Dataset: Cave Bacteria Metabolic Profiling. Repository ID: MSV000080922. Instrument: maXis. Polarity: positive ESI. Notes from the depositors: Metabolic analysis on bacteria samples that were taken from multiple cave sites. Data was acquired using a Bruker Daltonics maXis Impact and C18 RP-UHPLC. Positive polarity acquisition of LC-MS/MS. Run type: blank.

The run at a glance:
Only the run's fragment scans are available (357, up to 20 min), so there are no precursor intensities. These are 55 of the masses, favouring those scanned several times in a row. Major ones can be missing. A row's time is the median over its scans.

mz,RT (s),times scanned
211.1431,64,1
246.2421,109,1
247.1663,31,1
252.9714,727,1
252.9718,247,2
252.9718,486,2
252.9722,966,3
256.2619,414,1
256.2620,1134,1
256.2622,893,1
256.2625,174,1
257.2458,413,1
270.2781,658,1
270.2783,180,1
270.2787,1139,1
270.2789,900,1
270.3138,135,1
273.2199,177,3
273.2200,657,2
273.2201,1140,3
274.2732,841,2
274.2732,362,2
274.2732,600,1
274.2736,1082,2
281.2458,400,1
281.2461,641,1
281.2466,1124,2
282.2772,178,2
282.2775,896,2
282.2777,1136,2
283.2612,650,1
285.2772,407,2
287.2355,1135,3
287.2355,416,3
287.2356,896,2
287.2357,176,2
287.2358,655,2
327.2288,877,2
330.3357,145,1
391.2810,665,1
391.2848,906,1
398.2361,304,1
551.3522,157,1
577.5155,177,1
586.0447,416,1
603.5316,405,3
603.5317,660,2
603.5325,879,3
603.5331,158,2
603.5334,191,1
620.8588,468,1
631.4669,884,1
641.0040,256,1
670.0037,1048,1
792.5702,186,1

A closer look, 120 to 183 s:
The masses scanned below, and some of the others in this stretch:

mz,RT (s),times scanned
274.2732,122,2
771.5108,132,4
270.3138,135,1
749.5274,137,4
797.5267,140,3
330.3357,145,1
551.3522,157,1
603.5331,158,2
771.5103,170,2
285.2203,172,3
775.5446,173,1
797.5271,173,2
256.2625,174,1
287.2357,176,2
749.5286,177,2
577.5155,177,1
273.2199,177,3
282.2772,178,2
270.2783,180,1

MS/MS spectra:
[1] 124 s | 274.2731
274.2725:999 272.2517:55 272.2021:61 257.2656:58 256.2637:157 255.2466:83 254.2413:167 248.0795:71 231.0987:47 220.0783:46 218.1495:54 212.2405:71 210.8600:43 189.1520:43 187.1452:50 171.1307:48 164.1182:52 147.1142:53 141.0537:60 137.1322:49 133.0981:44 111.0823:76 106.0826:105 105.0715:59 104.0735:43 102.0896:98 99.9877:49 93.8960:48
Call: Tentative composition C16H36NO2+. This scan alone may not settle the call.

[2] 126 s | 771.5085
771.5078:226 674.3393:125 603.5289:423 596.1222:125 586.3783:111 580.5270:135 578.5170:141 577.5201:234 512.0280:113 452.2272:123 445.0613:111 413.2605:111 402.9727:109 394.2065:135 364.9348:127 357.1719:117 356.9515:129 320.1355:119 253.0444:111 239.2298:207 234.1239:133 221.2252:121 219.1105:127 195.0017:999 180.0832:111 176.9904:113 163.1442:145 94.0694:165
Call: Ion C40H77NaO10P+, likely [M+Na]+ of C40H77O10P; structure open. This scan alone may not settle the call.
Peak formulas, by exact mass:
- 771.5078 = C40H77NaO10P+ (precursor)
- 219.1105 = C8H21NaO3P+

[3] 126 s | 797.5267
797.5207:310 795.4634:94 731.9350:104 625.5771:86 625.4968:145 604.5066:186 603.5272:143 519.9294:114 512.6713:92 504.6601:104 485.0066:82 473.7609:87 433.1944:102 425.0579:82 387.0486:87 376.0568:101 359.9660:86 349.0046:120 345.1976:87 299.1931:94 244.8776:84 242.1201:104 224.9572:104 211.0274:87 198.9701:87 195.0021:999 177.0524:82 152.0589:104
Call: Tentative composition C42H79NaO10P+.
Peak formulas, by exact mass:
- 195.0021 = C3H9NaO6P+
- 177.0524 = C8H10NaO3+

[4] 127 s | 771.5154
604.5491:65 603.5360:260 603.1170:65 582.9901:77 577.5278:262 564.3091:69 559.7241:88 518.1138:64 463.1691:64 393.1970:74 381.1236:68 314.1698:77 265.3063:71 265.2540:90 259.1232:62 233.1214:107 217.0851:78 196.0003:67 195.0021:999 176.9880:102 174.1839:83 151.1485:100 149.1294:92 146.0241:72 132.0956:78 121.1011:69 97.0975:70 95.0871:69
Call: Tentative composition C40H77NaO10P+.
Peak formulas, by exact mass:
- 463.1691 = C18H33NaO10P+
- 265.2540 = C18H33O+
- 195.0021 = C3H9NaO6P+
- 151.1485 = C11H19+
- 121.1011 = C9H13+
- 95.0871 = C7H11+

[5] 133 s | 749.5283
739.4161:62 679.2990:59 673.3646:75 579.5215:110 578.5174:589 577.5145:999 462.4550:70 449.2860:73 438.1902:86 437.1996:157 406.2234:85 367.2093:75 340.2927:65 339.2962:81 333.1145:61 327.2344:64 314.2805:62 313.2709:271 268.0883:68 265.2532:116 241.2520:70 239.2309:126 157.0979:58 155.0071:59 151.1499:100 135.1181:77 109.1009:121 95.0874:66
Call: Tentative composition C40H78O10P+.
Peak formulas, by exact mass:
- 327.2344 = C22H31O2+
- 313.2709 = C19H37O3+
- 265.2532 = C18H33O+
- 241.2520 = C16H33O+
- 151.1499 = C11H19+
- 135.1181 = C10H15+
- 109.1009 = C8H13+
- 95.0874 = C7H11+

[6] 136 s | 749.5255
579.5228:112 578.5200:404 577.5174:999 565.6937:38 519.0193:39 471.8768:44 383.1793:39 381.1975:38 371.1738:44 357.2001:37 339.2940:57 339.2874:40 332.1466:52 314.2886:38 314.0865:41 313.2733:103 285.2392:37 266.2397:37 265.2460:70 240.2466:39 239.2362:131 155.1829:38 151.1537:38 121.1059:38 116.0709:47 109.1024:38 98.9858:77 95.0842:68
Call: Tentative composition C40H78O10P+.
Peak formulas, by exact mass:
- 339.2874 = C21H39O3+
- 313.2733 = C19H37O3+
- 239.2362 = C16H31O+
- 98.9858 = H4O4P+
- 95.0842 = C7H11+

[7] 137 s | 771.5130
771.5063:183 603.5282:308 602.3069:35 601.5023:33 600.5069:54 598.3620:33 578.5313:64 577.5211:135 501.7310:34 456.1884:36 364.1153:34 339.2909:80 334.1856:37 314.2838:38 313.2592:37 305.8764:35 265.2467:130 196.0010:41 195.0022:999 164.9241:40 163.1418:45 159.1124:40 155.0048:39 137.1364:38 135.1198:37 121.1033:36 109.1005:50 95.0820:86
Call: Ion C40H77NaO10P+, likely [M+Na]+ of C40H77O10P; structure open. Likely class: Glycerophospholipids.
Peak formulas, by exact mass:
- 771.5063 = C40H77NaO10P+ (precursor)
- 195.0022 = C3H9NaO6P+

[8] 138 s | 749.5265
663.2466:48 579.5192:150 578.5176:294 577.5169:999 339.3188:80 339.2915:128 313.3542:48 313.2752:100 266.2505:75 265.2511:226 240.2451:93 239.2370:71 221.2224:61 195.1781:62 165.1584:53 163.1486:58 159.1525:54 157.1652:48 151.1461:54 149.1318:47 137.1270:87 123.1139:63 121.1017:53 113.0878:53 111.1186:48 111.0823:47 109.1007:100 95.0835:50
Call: Tentative composition C40H78O10P+.
Peak formulas, by exact mass:
- 339.2915 = C21H39O3+
- 313.2752 = C19H37O3+
- 265.2511 = C18H33O+
- 239.2370 = C16H31O+
- 163.1486 = C12H19+
- 149.1318 = C11H17+
- 121.1017 = C9H13+
- 111.1186 = C8H15+
- 111.0823 = C7H11O+
- 109.1007 = C8H13+

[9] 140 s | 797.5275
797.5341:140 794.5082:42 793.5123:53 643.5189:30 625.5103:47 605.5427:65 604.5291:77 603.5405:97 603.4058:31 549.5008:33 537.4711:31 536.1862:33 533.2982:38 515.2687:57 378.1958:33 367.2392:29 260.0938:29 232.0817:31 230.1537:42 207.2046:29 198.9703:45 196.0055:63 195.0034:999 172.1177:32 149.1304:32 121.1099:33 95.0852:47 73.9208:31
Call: Tentative composition C42H79NaO10P+.
Peak formulas, by exact mass:
- 797.5341 = C42H79NaO10P+ (precursor)
- 603.5405 = C39H71O4+
- 515.2687 = C24H45NaO8P+
- 95.0852 = C7H11+

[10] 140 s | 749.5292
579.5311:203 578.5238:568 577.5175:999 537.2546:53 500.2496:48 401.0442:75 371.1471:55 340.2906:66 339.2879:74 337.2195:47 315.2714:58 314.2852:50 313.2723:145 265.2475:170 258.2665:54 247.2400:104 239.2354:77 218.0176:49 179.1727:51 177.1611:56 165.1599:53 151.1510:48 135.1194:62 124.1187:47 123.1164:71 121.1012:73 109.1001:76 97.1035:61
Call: Tentative composition C40H78O10P+.
Peak formulas, by exact mass:
- 339.2879 = C21H39O3+
- 315.2714 = C22H35O+
- 313.2723 = C19H37O3+
- 247.2400 = C18H31+
- 239.2354 = C16H31O+
- 123.1164 = C9H15+
- 121.1012 = C9H13+
- 109.1001 = C8H13+

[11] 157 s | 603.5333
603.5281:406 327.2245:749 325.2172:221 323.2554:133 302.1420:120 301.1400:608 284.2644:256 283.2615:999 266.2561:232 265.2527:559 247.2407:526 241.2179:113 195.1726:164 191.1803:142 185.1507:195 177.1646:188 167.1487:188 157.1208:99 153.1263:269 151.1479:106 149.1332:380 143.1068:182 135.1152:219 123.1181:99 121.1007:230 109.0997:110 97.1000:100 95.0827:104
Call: Tentative composition C39H71O4+.
Peak formulas, by exact mass:
- 603.5281 = C39H71O4+ (precursor)
- 323.2554 = C20H35O3+
- 283.2615 = C18H35O2+
- 265.2527 = C18H33O+
- 247.2407 = C18H31+
- 241.2179 = C15H29O2+
- 195.1726 = C13H23O+
- 191.1803 = C14H23+
- 177.1646 = C13H21+
- 157.1208 = C9H17O2+
- 153.1263 = C10H17O+
- 151.1479 = C11H19+
- 149.1332 = C11H17+
- 143.1068 = C8H15O2+
- 135.1152 = C10H15+
- 123.1181 = C9H15+
- 121.1007 = C9H13+
- 109.0997 = C8H13+
- 97.1000 = C7H13+

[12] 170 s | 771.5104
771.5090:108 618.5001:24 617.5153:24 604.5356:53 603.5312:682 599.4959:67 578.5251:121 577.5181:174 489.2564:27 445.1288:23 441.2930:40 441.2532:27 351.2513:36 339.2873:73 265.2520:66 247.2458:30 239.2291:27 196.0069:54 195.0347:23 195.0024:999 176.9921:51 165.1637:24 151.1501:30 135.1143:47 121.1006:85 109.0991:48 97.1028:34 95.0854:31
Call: Ion C40H77NaO10P+, likely [M+Na]+ of C40H77O10P; structure open. Likely class: Glycerophospholipids.
Peak formulas, by exact mass:
- 771.5090 = C40H77NaO10P+ (precursor)
- 441.2930 = C21H46O7P+
- 195.0024 = C3H9NaO6P+
- 176.9921 = C3H7NaO5P+

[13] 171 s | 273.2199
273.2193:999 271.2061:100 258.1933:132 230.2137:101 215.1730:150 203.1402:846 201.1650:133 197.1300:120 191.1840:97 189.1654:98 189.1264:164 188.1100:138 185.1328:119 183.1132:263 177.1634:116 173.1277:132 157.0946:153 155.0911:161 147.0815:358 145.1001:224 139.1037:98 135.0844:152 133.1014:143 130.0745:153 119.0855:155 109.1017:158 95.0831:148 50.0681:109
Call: Tentative composition C19H29O+. Some main peaks are unassigned, so the spectrum may be mixed.

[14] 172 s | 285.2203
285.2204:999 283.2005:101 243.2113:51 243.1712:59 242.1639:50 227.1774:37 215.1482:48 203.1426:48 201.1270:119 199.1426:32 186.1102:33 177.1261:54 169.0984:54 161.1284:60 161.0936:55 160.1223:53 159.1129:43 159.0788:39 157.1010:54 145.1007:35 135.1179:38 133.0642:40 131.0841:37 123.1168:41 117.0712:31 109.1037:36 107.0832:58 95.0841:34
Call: Tentative composition C20H29O+.
Peak formulas, by exact mass:
- 285.2204 = C20H29O+ (precursor)
- 243.2113 = C18H27+ (loss of C2H2O)
- 227.1774 = C17H23+ (loss of C3H6O)
- 203.1426 = C14H19O+ (loss of C6H10)
- 201.1270 = C14H17O+ (loss of C6H12)
- 177.1261 = C12H17O+
- 159.0788 = C11H11O+
- 157.1010 = C12H13+
- 145.1007 = C11H13+
- 135.1179 = C10H15+
- 133.0642 = C9H9O+
- 131.0841 = C10H11+
- 123.1168 = C9H15+
- 117.0712 = C9H9+
- 95.0841 = C7H11+

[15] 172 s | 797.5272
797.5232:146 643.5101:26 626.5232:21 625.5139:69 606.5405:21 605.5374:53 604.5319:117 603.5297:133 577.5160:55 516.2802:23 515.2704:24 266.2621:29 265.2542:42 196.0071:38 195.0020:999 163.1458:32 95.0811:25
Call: Tentative composition C42H79NaO10P+.
Peak formulas, by exact mass:
- 797.5232 = C42H79NaO10P+ (precursor)
- 265.2542 = C18H33O+
- 195.0020 = C3H9NaO6P+

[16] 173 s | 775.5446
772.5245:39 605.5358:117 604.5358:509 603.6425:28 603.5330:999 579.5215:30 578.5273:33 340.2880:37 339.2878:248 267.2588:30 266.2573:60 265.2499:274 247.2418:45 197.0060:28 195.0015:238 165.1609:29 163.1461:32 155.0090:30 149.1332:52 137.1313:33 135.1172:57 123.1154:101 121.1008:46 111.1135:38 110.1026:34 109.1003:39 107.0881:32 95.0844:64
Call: Small ions: 149.1332 C11H17+. Formula: undetermined. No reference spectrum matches. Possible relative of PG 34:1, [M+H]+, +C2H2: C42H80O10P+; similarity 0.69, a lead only.

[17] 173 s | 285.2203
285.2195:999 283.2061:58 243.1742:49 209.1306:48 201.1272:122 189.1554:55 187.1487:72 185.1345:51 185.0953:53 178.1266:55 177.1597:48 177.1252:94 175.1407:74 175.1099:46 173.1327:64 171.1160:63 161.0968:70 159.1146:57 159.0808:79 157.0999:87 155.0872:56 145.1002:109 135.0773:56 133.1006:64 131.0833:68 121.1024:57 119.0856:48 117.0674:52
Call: Ion C20H29O+, likely [M+H]+ of C20H28O; structure open.
Peak formulas, by exact mass:
- 285.2195 = C20H29O+ (precursor)
- 243.1742 = C17H23O+ (loss of C3H6)
- 201.1272 = C14H17O+ (loss of C6H12)
- 187.1487 = C14H19+ (loss of C6H10O)
- 185.1345 = C14H17+
- 185.0953 = C13H13O+
- 175.1099 = C12H15O+
- 173.1327 = C13H17+
- 171.1160 = C13H15+
- 161.0968 = C11H13O+
- 159.0808 = C11H11O+
- 157.0999 = C12H13+
- 155.0872 = C12H11+
- 145.1002 = C11H13+
- 133.1006 = C10H13+
- 121.1024 = C9H13+
- 119.0856 = C9H11+
Structure candidates for C20H28O [M+H]+, most likely first:
- 3,4-didehydro retinol, CC(C=CC1=C(C)C=CCC1(C)C)=CC=CC(C)=CCO, p=9%
- Dehydroabietal, CC(C)c1ccc2c(c1)CCC1C(C)(C=O)CCCC21C, p=5%
- none of these, p=86%

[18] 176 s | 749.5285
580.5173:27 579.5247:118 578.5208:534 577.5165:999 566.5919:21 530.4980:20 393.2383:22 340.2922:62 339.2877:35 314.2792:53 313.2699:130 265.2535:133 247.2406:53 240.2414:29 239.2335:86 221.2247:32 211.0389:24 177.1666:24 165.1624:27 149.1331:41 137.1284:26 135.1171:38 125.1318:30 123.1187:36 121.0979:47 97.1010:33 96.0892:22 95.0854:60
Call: Ion C40H78O10P+, likely [M+H]+ of C40H77O10P; structure open.
Peak formulas, by exact mass:
- 265.2535 = C18H33O+
- 247.2406 = C18H31+
- 149.1331 = C11H17+
- 95.0854 = C7H11+

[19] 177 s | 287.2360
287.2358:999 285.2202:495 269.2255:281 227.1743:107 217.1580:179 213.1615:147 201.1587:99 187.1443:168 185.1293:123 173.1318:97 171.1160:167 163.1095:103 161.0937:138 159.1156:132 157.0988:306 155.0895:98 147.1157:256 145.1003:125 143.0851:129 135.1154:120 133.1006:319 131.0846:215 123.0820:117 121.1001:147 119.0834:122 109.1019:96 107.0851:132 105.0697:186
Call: Ion formula C20H31O+; adduct and structure open.
Peak formulas, by exact mass:
- 287.2358 = C20H31O+ (precursor)
- 269.2255 = C20H29+ (loss of H2O)
- 217.1580 = C15H21O+ (loss of C5H10)
- 213.1615 = C16H21+ (loss of C4H10O)
- 173.1318 = C13H17+
- 171.1160 = C13H15+
- 159.1156 = C12H15+
- 147.1157 = C11H15+
- 145.1003 = C11H13+
- 143.0851 = C11H11+
- 135.1154 = C10H15+
- 133.1006 = C10H13+
- 131.0846 = C10H11+
- 123.0820 = C8H11O+
- 121.1001 = C9H13+
- 109.1019 = C8H13+
- 107.0851 = C8H11+
- 105.0697 = C8H9+

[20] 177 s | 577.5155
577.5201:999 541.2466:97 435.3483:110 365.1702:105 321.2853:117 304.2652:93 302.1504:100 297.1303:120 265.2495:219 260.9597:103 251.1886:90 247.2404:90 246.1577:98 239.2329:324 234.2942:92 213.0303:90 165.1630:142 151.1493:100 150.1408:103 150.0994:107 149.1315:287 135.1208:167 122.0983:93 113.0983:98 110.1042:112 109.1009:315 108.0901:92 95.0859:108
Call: Small ions: 151.1493 C11H19+, 122.0983 C8H12N+. Formula: undetermined. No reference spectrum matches.

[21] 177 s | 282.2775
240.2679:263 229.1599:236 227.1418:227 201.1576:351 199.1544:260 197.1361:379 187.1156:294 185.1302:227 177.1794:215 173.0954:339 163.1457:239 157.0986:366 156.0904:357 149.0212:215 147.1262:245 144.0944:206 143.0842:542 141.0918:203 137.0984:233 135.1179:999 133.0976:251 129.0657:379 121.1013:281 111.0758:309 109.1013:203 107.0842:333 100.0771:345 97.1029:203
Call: Tentative composition C18H36NO+. This scan alone may not settle the call. Some main peaks are unassigned, so the spectrum may be mixed.

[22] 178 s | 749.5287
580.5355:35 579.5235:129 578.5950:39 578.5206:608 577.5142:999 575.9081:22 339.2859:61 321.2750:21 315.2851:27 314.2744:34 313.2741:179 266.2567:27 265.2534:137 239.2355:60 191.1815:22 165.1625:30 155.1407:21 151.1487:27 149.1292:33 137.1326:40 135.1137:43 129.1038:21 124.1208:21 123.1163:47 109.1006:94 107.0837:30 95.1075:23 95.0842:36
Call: Ion C40H78O10P+, likely [M+H]+ of C40H77O10P; structure open. Likely class: Glycerophospholipids.
Peak formulas, by exact mass:
- 339.2859 = C21H39O3+
- 313.2741 = C19H37O3+
- 265.2534 = C18H33O+
- 239.2355 = C16H31O+
- 137.1326 = C10H17+
- 123.1163 = C9H15+
- 109.1006 = C8H13+

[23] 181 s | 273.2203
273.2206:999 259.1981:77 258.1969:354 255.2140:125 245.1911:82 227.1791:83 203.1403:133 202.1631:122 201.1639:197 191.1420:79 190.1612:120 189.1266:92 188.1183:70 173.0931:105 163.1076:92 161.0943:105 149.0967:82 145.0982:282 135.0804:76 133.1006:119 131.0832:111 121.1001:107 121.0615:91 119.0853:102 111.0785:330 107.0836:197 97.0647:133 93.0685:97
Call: Tentative composition C19H29O+.

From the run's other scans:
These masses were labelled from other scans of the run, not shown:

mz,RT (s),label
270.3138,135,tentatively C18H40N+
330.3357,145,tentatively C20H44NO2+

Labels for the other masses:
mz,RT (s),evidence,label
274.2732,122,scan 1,tentatively C16H36NO2+
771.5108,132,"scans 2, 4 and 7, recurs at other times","probably C40H77O10P [M+Na]+ (perhaps background, or a peak's tail)"
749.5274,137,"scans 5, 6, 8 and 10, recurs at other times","tentatively C40H78O10P+ (perhaps background, or a peak's tail)"
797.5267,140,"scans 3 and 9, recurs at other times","tentatively C42H79NaO10P+ (perhaps background, or a peak's tail)"
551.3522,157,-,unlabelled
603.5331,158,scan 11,tentatively C39H71O4+
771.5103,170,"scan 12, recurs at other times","probably C40H77O10P [M+Na]+ (perhaps background, or a peak's tail)"
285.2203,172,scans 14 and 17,probably C20H28O [M+H]+
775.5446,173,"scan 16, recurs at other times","unlabelled (perhaps background, or a peak's tail)"
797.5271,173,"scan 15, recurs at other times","tentatively C42H79NaO10P+ (perhaps background, or a peak's tail)"
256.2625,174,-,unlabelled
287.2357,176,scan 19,C20H31O+
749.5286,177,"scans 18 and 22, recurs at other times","probably C40H77O10P [M+H]+ (perhaps background, or a peak's tail)"
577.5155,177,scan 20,unlabelled
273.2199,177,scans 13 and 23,tentatively C19H29O+ (the spectrum may be mixed)
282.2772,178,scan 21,tentatively C18H36NO+ (the spectrum may be mixed)
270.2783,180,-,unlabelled